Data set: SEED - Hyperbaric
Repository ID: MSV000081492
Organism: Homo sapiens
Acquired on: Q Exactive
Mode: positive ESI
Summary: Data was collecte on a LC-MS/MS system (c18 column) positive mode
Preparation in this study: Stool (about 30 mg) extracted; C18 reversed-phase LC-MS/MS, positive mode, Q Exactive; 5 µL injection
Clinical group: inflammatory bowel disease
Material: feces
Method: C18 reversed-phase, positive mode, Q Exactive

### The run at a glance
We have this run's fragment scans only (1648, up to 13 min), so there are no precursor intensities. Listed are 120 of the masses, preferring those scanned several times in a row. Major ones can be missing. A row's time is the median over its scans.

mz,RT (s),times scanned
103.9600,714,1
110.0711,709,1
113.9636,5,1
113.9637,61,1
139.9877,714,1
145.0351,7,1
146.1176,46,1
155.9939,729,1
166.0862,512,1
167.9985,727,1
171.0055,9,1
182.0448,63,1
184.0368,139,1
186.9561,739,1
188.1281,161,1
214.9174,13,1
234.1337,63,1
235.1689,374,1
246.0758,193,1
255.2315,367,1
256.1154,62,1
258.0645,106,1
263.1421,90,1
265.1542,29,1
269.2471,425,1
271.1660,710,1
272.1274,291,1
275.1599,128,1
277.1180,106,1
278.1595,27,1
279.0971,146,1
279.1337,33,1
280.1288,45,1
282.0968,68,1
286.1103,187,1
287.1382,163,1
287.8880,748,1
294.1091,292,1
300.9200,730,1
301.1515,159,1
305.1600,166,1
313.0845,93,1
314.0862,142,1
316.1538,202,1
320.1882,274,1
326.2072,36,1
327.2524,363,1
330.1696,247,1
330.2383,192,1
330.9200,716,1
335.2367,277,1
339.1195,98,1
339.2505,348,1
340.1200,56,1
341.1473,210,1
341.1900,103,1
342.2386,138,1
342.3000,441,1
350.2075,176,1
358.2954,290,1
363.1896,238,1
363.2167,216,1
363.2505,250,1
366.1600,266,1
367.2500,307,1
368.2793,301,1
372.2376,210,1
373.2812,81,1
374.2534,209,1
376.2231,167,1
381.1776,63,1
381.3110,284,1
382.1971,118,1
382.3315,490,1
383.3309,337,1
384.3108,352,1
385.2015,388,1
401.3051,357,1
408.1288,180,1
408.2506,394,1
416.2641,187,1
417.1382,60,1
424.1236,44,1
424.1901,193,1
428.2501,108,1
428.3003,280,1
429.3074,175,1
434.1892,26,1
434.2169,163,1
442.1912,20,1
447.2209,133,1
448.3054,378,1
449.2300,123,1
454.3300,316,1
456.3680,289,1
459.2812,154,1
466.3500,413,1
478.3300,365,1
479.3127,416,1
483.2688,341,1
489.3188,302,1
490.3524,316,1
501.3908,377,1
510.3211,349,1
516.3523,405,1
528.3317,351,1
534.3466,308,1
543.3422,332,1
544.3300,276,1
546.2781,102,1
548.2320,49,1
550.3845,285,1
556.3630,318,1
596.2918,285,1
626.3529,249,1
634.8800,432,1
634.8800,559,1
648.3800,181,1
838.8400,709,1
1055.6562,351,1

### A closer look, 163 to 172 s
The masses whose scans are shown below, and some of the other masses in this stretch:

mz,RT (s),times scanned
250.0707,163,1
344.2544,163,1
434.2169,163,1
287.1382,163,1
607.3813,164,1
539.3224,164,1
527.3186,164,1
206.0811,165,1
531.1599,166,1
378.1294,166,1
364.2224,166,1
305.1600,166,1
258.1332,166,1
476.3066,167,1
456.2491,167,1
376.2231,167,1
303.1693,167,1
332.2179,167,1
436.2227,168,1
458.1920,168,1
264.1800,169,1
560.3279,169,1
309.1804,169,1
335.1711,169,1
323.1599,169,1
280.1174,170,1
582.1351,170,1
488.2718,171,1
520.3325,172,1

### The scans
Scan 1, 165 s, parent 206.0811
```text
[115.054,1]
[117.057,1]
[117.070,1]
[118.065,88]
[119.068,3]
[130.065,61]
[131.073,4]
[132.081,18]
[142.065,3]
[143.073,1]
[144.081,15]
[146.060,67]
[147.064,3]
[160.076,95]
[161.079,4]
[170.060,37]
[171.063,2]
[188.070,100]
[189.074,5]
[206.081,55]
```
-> Neutral formula C11H11NO3 ([M+H]+); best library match Indolelactic acid, SMILES O=C(O)C(O)Cc1c[nH]c2ccccc12. Compound class: Organoheterocyclic compounds / Indoles and derivatives.
Fragment ions:
m/z 206.081 C11H12NO3+ precursor
m/z 188.070 C11H10NO2+ loss of H2O
m/z 170.060 C11H8NO+ loss of 2 H2O
m/z 160.076 C10H10NO+ loss of CH2O2
m/z 146.060 C9H8NO+ loss of C2H4O2
m/z 144.081 C10H10N+ loss of CH2O3
m/z 142.065 C10H8N+ loss of CH2O2 + H2O
m/z 132.081 C9H10N+ loss of C2H2O3
m/z 130.065 C9H8N+ indolylmethyl (quinolinium)
m/z 118.065 C8H8N+ loss of C3H4O3
m/z 117.070 C9H9+ loss of C2H3NO3
m/z 115.054 C9H7+ loss of C2H5NO3

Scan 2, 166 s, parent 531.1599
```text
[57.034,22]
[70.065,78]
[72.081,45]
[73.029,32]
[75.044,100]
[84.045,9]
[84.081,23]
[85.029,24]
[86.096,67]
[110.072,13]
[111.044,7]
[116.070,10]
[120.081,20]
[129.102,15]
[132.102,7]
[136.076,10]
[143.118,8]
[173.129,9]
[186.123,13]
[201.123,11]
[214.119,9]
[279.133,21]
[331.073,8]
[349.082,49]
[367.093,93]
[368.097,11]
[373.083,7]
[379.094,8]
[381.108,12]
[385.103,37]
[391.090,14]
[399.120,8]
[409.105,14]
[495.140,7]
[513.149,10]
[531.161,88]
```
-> Losses from the precursor: H2O to 513.149, C6H10O4 to 385.103. Candidate ion formulas, none certain: C25H27N2O11+ 0.63. If right, neutral C25H26N2O11, [M+H]+. If C25H27N2O11+: peaks explained: 513.149 C25H25N2O10+, 495.140 C25H23N2O9+, 409.105 C21H17N2O7+, 399.120 C20H19N2O7+, 385.103 C19H17N2O7+, 381.108 C20H17N2O6+, 379.094 C20H15N2O6+, 367.093 C19H15N2O6+, 349.082 C19H13N2O5+, 279.133 C14H19N2O4+, 201.123 C9H17N2O3+, 173.129 C8H17N2O2+, 143.118 C7H15N2O+, 136.076 C8H10NO+, 132.102 C6H14NO2+, 129.102 C6H13N2O+, 120.081 C8H10N+, 116.070 C5H10NO2+, 111.044 C6H7O2+, 86.096 C5H12N+, 85.029 C4H5O2+, 84.081 C5H10N+, 84.045 C4H6NO+, 75.044 C3H7O2+, 73.029 C3H5O2+, 72.081 C4H10N+, 70.065 C4H8N+, 57.034 C3H5O+. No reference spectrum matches.

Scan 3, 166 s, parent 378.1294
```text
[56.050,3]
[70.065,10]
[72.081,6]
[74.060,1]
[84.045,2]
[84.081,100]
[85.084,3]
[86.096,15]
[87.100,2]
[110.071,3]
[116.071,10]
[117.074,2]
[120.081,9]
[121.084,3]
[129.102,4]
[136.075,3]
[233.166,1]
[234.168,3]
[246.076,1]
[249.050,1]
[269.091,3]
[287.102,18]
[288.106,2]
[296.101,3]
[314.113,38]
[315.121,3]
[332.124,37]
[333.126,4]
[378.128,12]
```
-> Formula C17H19N3O7 ([M+H]+), rings plus double bonds: 10. No structure assigned.
Fragment ions:
m/z 378.128 C17H20N3O7+ precursor
m/z 332.124 C16H18N3O5+ loss of CH2O2
m/z 314.113 C16H16N3O4+ loss of CH2O2 + H2O
m/z 287.102 C15H15N2O4+ loss of C2H5NO3
m/z 120.081 C8H10N+
m/z 116.071 C5H10NO2+
m/z 86.096 C5H12N+
m/z 84.081 C5H10N+
m/z 72.081 C4H10N+
m/z 70.065 C4H8N+

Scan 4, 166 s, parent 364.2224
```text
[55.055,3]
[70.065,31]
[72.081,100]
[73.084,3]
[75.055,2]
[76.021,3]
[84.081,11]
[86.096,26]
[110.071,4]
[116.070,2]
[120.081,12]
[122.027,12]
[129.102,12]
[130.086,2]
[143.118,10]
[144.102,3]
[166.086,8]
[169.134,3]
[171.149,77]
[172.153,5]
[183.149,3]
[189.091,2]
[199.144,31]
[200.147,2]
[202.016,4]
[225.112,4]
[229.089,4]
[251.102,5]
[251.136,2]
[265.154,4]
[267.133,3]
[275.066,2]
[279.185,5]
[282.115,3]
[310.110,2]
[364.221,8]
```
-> Likely Val-Val-Phe, CC(C)C(N)C(=O)NC(C(=O)NC(Cc1ccccc1)C(=O)O)C(C)C or a close isomer (C19H29N3O4, [M+H]+). Class: Polypeptides.
Fragment ions:
m/z 364.221 C19H30N3O4+ precursor
m/z 265.154 C14H21N2O3+ loss of C5H9NO
m/z 251.102 C12H15N2O4+
m/z 225.112 C12H17O4+
m/z 199.144 C10H19N2O2+
m/z 171.149 C9H19N2O+
m/z 166.086 C9H12NO2+
m/z 143.118 C7H15N2O+
m/z 129.102 C6H13N2O+
m/z 120.081 C8H10N+
m/z 86.096 C5H12N+
m/z 84.081 C5H10N+
m/z 72.081 C4H10N+
m/z 70.065 C4H8N+

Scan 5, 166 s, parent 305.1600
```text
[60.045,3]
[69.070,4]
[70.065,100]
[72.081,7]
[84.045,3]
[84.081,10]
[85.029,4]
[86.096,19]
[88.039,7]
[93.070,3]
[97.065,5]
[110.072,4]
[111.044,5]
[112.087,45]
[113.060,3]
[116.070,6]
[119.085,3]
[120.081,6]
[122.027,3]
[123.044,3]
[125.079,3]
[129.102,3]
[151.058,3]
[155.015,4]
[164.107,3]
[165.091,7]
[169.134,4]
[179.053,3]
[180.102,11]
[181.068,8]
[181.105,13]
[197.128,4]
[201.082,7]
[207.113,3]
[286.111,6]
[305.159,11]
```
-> Fragments with one fitting formula: 120.081 C8H10N+, 116.070 C5H10NO2+, 112.087 C5H10N3+, 111.044 C6H7O2+, 97.065 C6H9O+, 88.039 C3H6NO2+, 86.096 C5H12N+, 84.081 C5H10N+, 72.081 C4H10N+, 70.065 C4H8N+. Often a marker: 86.096 (leucine or isoleucine immonium), 70.065 (proline immonium); isomers are possible. Candidate ion formulas, none certain: C15H21N4O3+ 0.38. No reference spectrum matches.

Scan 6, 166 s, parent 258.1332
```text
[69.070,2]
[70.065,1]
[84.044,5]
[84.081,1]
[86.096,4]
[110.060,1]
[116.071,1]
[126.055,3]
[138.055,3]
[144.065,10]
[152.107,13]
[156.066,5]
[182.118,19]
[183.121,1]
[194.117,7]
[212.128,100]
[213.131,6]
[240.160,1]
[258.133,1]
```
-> Ion C12H20NO5+, likely [M+H]+ of C12H19NO5; structure open. Class: Carboxylic acids and derivatives.
Fragment ions:
m/z 258.133 C12H20NO5+ precursor
m/z 212.128 C11H18NO3+ loss of CH2O2
m/z 194.117 C11H16NO2+ loss of CH2O2 + H2O
m/z 182.118 C10H16NO2+ loss of C2H4O3
m/z 156.066 C7H10NO3+
m/z 152.107 C9H14NO+
m/z 144.065 C6H10NO3+
m/z 84.044 C4H6NO+

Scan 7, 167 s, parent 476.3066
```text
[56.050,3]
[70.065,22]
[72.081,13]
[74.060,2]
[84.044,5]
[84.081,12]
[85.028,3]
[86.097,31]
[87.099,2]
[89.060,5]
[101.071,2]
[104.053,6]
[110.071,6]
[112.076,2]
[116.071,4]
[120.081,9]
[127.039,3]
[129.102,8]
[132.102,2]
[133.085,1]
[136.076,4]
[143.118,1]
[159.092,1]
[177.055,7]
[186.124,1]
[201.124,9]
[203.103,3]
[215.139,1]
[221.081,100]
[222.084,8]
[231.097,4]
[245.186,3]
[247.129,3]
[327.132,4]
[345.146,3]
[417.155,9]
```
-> Ion formula probably C20H46NO11+.
Fragment ions:
m/z 221.081 C12H13O4+
m/z 177.055 C10H9O3+
m/z 89.060 C4H9O2+

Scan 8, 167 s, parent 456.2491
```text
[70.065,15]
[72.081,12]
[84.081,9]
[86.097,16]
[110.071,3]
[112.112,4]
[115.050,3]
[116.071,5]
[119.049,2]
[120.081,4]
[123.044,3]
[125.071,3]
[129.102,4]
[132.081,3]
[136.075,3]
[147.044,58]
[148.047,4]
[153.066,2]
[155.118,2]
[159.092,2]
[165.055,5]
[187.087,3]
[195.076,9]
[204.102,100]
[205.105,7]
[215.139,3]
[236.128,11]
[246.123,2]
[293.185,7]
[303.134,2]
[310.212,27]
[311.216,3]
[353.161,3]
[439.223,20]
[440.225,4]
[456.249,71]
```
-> Composition C25H34N3O5+; not identified further. Class: Cinnamic acids and derivatives.
Fragment ions:
m/z 456.249 C25H34N3O5+ precursor
m/z 439.223 C25H31N2O5+ loss of NH3
m/z 310.212 C16H28N3O3+
m/z 293.185 C16H25N2O3+
m/z 236.128 C13H18NO3+
m/z 204.102 C12H14NO2+
m/z 195.076 C9H11N2O3+
m/z 165.055 C9H9O3+
m/z 147.044 C9H7O2+
m/z 129.102 C6H13N2O+
m/z 120.081 C8H10N+
m/z 116.071 C5H10NO2+
m/z 86.097 C5H12N+
m/z 84.081 C5H10N+
m/z 72.081 C4H10N+
m/z 70.065 C4H8N+

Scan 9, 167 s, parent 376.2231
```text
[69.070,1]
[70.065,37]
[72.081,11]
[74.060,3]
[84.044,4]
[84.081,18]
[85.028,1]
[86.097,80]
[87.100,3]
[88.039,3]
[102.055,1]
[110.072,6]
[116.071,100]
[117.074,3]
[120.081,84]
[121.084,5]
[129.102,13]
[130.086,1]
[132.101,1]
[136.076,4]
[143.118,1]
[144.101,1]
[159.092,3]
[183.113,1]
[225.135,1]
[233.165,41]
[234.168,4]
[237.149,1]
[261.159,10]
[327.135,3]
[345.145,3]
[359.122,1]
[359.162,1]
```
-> Tentatively Leu-Phe-Pro, CC(C)CC(N)C(=O)NC(Cc1ccccc1)C(=O)N1CCCC1C(=O)O or a related isomer (C20H29N3O4, [M+H]+).
Fragment ions:
m/z 261.159 C15H21N2O2+
m/z 233.165 C14H21N2O+
m/z 129.102 C6H13N2O+
m/z 120.081 C8H10N+
m/z 116.071 C5H10NO2+
m/z 110.072 C5H8N3+
m/z 86.097 C5H12N+
m/z 84.081 C5H10N+
m/z 84.044 C4H6NO+
m/z 72.081 C4H10N+
m/z 70.065 C4H8N+
Possible structures for C20H29N3O4 [M+H]+ (probability):
Leu-Phe-Pro, CC(C)CC(N)C(=O)NC(Cc1ccccc1)C(=O)N1CCCC1C(=O)O, p=25%
Ile-Phe-Pro, CCC(C)C(N)C(=O)NC(Cc1ccccc1)C(=O)N1CCCC1C(=O)O, p=9%
Phe-Leu-Pro, CC(C)CC(NC(=O)C(N)Cc1ccccc1)C(=O)N1CCCC1C(=O)O, p=4%
Phe-Ile-Pro, CCC(C)C(NC(=O)C(N)Cc1ccccc1)C(=O)N1CCCC1C(=O)O, p=4%
other, p=58%

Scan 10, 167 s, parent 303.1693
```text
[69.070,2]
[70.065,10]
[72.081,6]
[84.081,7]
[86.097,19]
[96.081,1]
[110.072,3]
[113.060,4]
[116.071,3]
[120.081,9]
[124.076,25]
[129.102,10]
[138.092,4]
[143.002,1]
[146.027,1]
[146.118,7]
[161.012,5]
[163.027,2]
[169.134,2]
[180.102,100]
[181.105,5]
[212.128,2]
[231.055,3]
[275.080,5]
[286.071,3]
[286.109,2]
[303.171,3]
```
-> Ion formula probably C17H23N2O3+.
Fragment ions:
m/z 303.171 C17H23N2O3+ precursor
m/z 180.102 C10H14NO2+
m/z 146.118 C7H16NO2+
m/z 138.092 C8H12NO+
m/z 129.102 C6H13N2O+
m/z 124.076 C7H10NO+
m/z 120.081 C8H10N+
m/z 86.097 C5H12N+
m/z 84.081 C5H10N+
m/z 72.081 C4H10N+
m/z 70.065 C4H8N+

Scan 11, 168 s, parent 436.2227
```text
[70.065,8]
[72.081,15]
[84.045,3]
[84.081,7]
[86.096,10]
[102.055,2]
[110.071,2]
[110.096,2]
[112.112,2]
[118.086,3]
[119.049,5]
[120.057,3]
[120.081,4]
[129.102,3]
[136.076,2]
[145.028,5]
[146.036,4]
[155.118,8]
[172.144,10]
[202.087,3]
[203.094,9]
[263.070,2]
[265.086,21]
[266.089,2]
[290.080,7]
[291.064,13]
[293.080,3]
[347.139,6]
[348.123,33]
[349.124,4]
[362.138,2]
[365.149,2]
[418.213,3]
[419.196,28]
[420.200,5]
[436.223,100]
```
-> Ion C25H30N3O4+, likely [M+H]+ of C25H29N3O4; structure open.
Fragment ions:
m/z 436.223 C25H30N3O4+ precursor
m/z 419.196 C25H27N2O4+ loss of NH3
m/z 418.213 C25H28N3O3+ loss of H2O
m/z 365.149 C21H21N2O4+ loss of C4H9N
m/z 362.138 C22H20NO4+ loss of C3H10N2
m/z 348.123 C21H18NO4+ loss of C4H12N2
m/z 347.139 C21H19N2O3+ loss of C4H11NO
m/z 293.080 C18H13O4+
m/z 290.080 C18H12NO3+
m/z 265.086 C17H13O3+
m/z 263.070 C17H11O3+
m/z 203.094 C12H13NO2+•
m/z 202.087 C12H12NO2+
m/z 172.144 C8H18N3O+
m/z 155.118 C8H15N2O+
m/z 146.036 C9H6O2+•
m/z 145.028 C9H5O2+
m/z 136.076 C8H10NO+
m/z 129.102 C6H13N2O+
m/z 120.081 C8H10N+
m/z 120.057 C8H8O+•
m/z 119.049 C8H7O+
m/z 118.086 C5H12NO2+
m/z 112.112 C7H14N+
m/z 110.096 C7H12N+
m/z 110.071 C5H8N3+
m/z 102.055 C4H8NO2+
m/z 86.096 C5H12N+
m/z 84.081 C5H10N+
m/z 84.045 C4H6NO+
m/z 72.081 C4H10N+
m/z 70.065 C4H8N+
Possible structures for C25H29N3O4 [M+H]+ (probability):
Cadabicine, O=C1C=Cc2ccc(O)c(c2)Oc2ccc(cc2)C=CC(=O)NCCCNCCCCN1, p=19%
O=C1C=Cc2ccc(cc2)Oc2cc(ccc2O)C=CC(=O)NCCCNCCCCN1 (in silico), p=6%
other, p=75%

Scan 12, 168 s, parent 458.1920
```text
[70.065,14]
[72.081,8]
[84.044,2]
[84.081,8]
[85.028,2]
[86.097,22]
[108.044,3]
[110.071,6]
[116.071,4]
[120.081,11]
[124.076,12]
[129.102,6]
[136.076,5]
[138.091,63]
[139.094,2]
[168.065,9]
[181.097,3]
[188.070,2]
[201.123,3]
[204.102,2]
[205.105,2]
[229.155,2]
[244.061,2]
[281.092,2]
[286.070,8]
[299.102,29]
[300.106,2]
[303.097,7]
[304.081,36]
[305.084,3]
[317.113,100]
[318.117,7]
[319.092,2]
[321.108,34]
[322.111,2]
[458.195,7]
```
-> Ion formula probably C23H28N3O7+.
Fragment ions:
m/z 458.195 C23H28N3O7+ precursor
m/z 321.108 C15H17N2O6+
m/z 317.113 C16H17N2O5+
m/z 304.081 C15H14NO6+
m/z 303.097 C15H15N2O5+
m/z 299.102 C16H15N2O4+
m/z 286.070 C15H12NO5+
m/z 168.065 C8H10NO3+
m/z 138.091 C8H12NO+
m/z 136.076 C8H10NO+
m/z 129.102 C6H13N2O+
m/z 124.076 C7H10NO+
m/z 120.081 C8H10N+
m/z 116.071 C5H10NO2+
m/z 110.071 C5H8N3+
m/z 86.097 C5H12N+
m/z 84.081 C5H10N+
m/z 72.081 C4H10N+
m/z 70.065 C4H8N+

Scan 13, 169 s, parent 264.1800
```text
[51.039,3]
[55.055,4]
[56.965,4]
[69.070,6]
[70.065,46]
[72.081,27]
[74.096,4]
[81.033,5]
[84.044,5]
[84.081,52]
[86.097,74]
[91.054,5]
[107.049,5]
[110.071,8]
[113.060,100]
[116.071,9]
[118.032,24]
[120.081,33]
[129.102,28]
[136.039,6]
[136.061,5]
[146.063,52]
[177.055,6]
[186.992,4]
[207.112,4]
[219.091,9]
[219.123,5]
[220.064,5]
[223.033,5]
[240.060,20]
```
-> Ion formula probably C12H26NO5+.
Fragment ions:
m/z 219.123 C10H19O5+ loss of C2H7N
m/z 136.061 C4H10NO4+
m/z 120.081 C8H10N+
m/z 116.071 C5H10NO2+
m/z 113.060 C6H9O2+
m/z 107.049 C7H7O+
m/z 91.054 C7H7+
m/z 86.097 C5H12N+
m/z 84.081 C5H10N+
m/z 84.044 C4H6NO+
m/z 81.033 C5H5O+
m/z 72.081 C4H10N+
m/z 70.065 C4H8N+
m/z 69.070 C5H9+
m/z 55.055 C4H7+

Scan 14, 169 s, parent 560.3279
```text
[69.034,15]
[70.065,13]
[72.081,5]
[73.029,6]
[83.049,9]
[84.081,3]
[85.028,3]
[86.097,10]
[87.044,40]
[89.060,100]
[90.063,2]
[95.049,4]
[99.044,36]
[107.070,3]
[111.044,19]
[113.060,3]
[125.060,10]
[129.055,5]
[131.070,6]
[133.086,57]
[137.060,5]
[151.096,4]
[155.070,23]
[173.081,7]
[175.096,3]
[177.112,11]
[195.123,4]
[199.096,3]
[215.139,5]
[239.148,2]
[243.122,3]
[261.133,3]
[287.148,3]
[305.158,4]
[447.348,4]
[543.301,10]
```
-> Ion C24H50NO13+, likely [M+NH4]+ of C24H46O13; structure open.
Fragment ions:
m/z 543.301 C24H47O13+ loss of NH3
m/z 305.158 C14H25O7+
m/z 195.123 C8H19O5+
m/z 177.112 C8H17O4+
m/z 173.081 C8H13O4+
m/z 155.070 C8H11O3+
m/z 151.096 C6H15O4+
m/z 137.060 C8H9O2+
m/z 133.086 C6H13O3+
m/z 131.070 C6H11O3+
m/z 129.055 C6H9O3+
m/z 125.060 C7H9O2+
m/z 111.044 C6H7O2+
m/z 99.044 C5H7O2+
m/z 89.060 C4H9O2+
m/z 87.044 C4H7O2+
m/z 83.049 C5H7O+
m/z 73.029 C3H5O2+
m/z 69.034 C4H5O+

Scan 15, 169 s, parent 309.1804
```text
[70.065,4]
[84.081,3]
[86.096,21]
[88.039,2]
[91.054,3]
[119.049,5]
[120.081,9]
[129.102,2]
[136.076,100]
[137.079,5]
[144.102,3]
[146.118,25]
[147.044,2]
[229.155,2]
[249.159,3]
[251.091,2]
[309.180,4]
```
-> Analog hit: H-Tyr-Leu-OH | CC(C)CC(NC(=O)C(N)Cc1ccc(O)cc1)C(=O)O | [M+H]+ | delta +14.0157 | +CH2. 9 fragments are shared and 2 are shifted. Formula C16H24N2O4, [M+H]+. Suggests one more CH2 (methylated form or homolog). The scaffold is a hypothesis.
Fragment ions:
m/z 309.180 C16H25N2O4+ precursor
m/z 249.159 C14H21N2O2+ loss of C2H4O2
m/z 146.118 C7H16NO2+
m/z 144.102 C7H14NO2+
m/z 136.076 C8H10NO+
m/z 129.102 C6H13N2O+
m/z 120.081 C8H10N+
m/z 119.049 C8H7O+
m/z 91.054 C7H7+
m/z 86.096 C5H12N+
m/z 84.081 C5H10N+
m/z 70.065 C4H8N+

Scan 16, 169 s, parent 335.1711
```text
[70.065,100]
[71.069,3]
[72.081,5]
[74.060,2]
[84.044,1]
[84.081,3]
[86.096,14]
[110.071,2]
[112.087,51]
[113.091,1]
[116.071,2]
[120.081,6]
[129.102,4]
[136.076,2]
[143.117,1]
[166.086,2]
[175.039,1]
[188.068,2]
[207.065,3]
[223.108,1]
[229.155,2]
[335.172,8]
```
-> Ion formula probably C16H23N4O4+.
Fragment ions:
m/z 335.172 C16H23N4O4+ precursor
m/z 120.081 C8H10N+
m/z 112.087 C5H10N3+
m/z 86.096 C5H12N+
m/z 72.081 C4H10N+
m/z 70.065 C4H8N+

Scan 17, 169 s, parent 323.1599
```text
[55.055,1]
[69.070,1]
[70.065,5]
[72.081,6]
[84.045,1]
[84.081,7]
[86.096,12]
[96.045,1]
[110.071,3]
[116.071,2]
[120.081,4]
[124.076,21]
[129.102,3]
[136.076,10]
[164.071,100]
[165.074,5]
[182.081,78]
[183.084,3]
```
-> Ion formula probably C16H23N2O5+. May be an in-source fragment.
Fragment ions:
m/z 182.081 C9H12NO3+
m/z 164.071 C9H10NO2+
m/z 136.076 C8H10NO+
m/z 124.076 C7H10NO+
m/z 120.081 C8H10N+
m/z 86.096 C5H12N+
m/z 84.081 C5H10N+
m/z 72.081 C4H10N+
m/z 70.065 C4H8N+

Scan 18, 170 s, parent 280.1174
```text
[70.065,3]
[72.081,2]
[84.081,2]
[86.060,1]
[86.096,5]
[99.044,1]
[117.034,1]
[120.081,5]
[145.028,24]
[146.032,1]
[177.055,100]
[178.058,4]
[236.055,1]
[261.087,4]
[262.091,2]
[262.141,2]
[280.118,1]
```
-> Composition C14H18NO5+; not identified further.
Fragment ions:
m/z 280.118 C14H18NO5+ precursor
m/z 177.055 C10H9O3+
m/z 145.028 C9H5O2+
m/z 120.081 C8H10N+
m/z 86.096 C5H12N+

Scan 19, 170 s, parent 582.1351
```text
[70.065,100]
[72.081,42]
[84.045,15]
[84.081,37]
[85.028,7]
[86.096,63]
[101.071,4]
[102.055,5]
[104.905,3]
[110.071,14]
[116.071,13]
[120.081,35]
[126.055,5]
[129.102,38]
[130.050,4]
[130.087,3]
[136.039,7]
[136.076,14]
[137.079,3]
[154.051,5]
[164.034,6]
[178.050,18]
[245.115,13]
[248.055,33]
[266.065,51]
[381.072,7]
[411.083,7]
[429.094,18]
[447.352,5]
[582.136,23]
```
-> Fragments with one fitting formula: 136.076 C8H10NO+, 129.102 C6H13N2O+, 120.081 C8H10N+, 116.071 C5H10NO2+, 110.071 C5H8N3+, 86.096 C5H12N+, 85.028 C4H5O2+, 84.081 C5H10N+, 84.045 C4H6NO+, 72.081 C4H10N+, 70.065 C4H8N+. Often a marker: 120.081 (phenylalanine immonium), 86.096 (leucine or isoleucine immonium), 84.081 (lysine or pipecolate immonium); isomers are possible. No confident formula. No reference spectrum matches.

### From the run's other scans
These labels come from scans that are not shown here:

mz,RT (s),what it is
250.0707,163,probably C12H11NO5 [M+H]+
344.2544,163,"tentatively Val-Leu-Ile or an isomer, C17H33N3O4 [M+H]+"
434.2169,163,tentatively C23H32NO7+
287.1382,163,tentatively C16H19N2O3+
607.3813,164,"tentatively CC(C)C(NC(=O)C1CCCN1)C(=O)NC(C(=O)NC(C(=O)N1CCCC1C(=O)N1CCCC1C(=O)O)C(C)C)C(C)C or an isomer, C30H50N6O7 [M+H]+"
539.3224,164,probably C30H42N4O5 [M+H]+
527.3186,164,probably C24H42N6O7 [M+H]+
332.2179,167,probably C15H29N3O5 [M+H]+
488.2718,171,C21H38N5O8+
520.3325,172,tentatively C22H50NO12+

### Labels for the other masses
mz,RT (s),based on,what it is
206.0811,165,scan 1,"putatively Indolelactic acid, C11H11NO3 [M+H]+"
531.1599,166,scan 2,unknown
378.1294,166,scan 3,probably C17H19N3O7 [M+H]+
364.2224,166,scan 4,"likely Val-Val-Phe or an isomer, C19H29N3O4 [M+H]+"
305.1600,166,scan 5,unknown
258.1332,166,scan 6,probably C12H19NO5 [M+H]+
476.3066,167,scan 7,tentatively C20H46NO11+
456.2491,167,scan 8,C25H34N3O5+
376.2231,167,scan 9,"tentatively Leu-Phe-Pro or an isomer, C20H29N3O4 [M+H]+"
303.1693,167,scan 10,tentatively C17H23N2O3+
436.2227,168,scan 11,probably C25H29N3O4 [M+H]+
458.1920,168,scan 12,tentatively C23H28N3O7+
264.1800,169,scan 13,tentatively C12H26NO5+
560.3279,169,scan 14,"probably C24H46O13 [M+NH4]+, in a PEG-type series, so probably a contaminant"
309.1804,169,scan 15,probably C16H24N2O4 [M+H]+
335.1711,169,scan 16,tentatively C16H23N4O4+
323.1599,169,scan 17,tentatively C16H23N2O5+
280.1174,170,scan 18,C14H18NO5+
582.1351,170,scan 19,unknown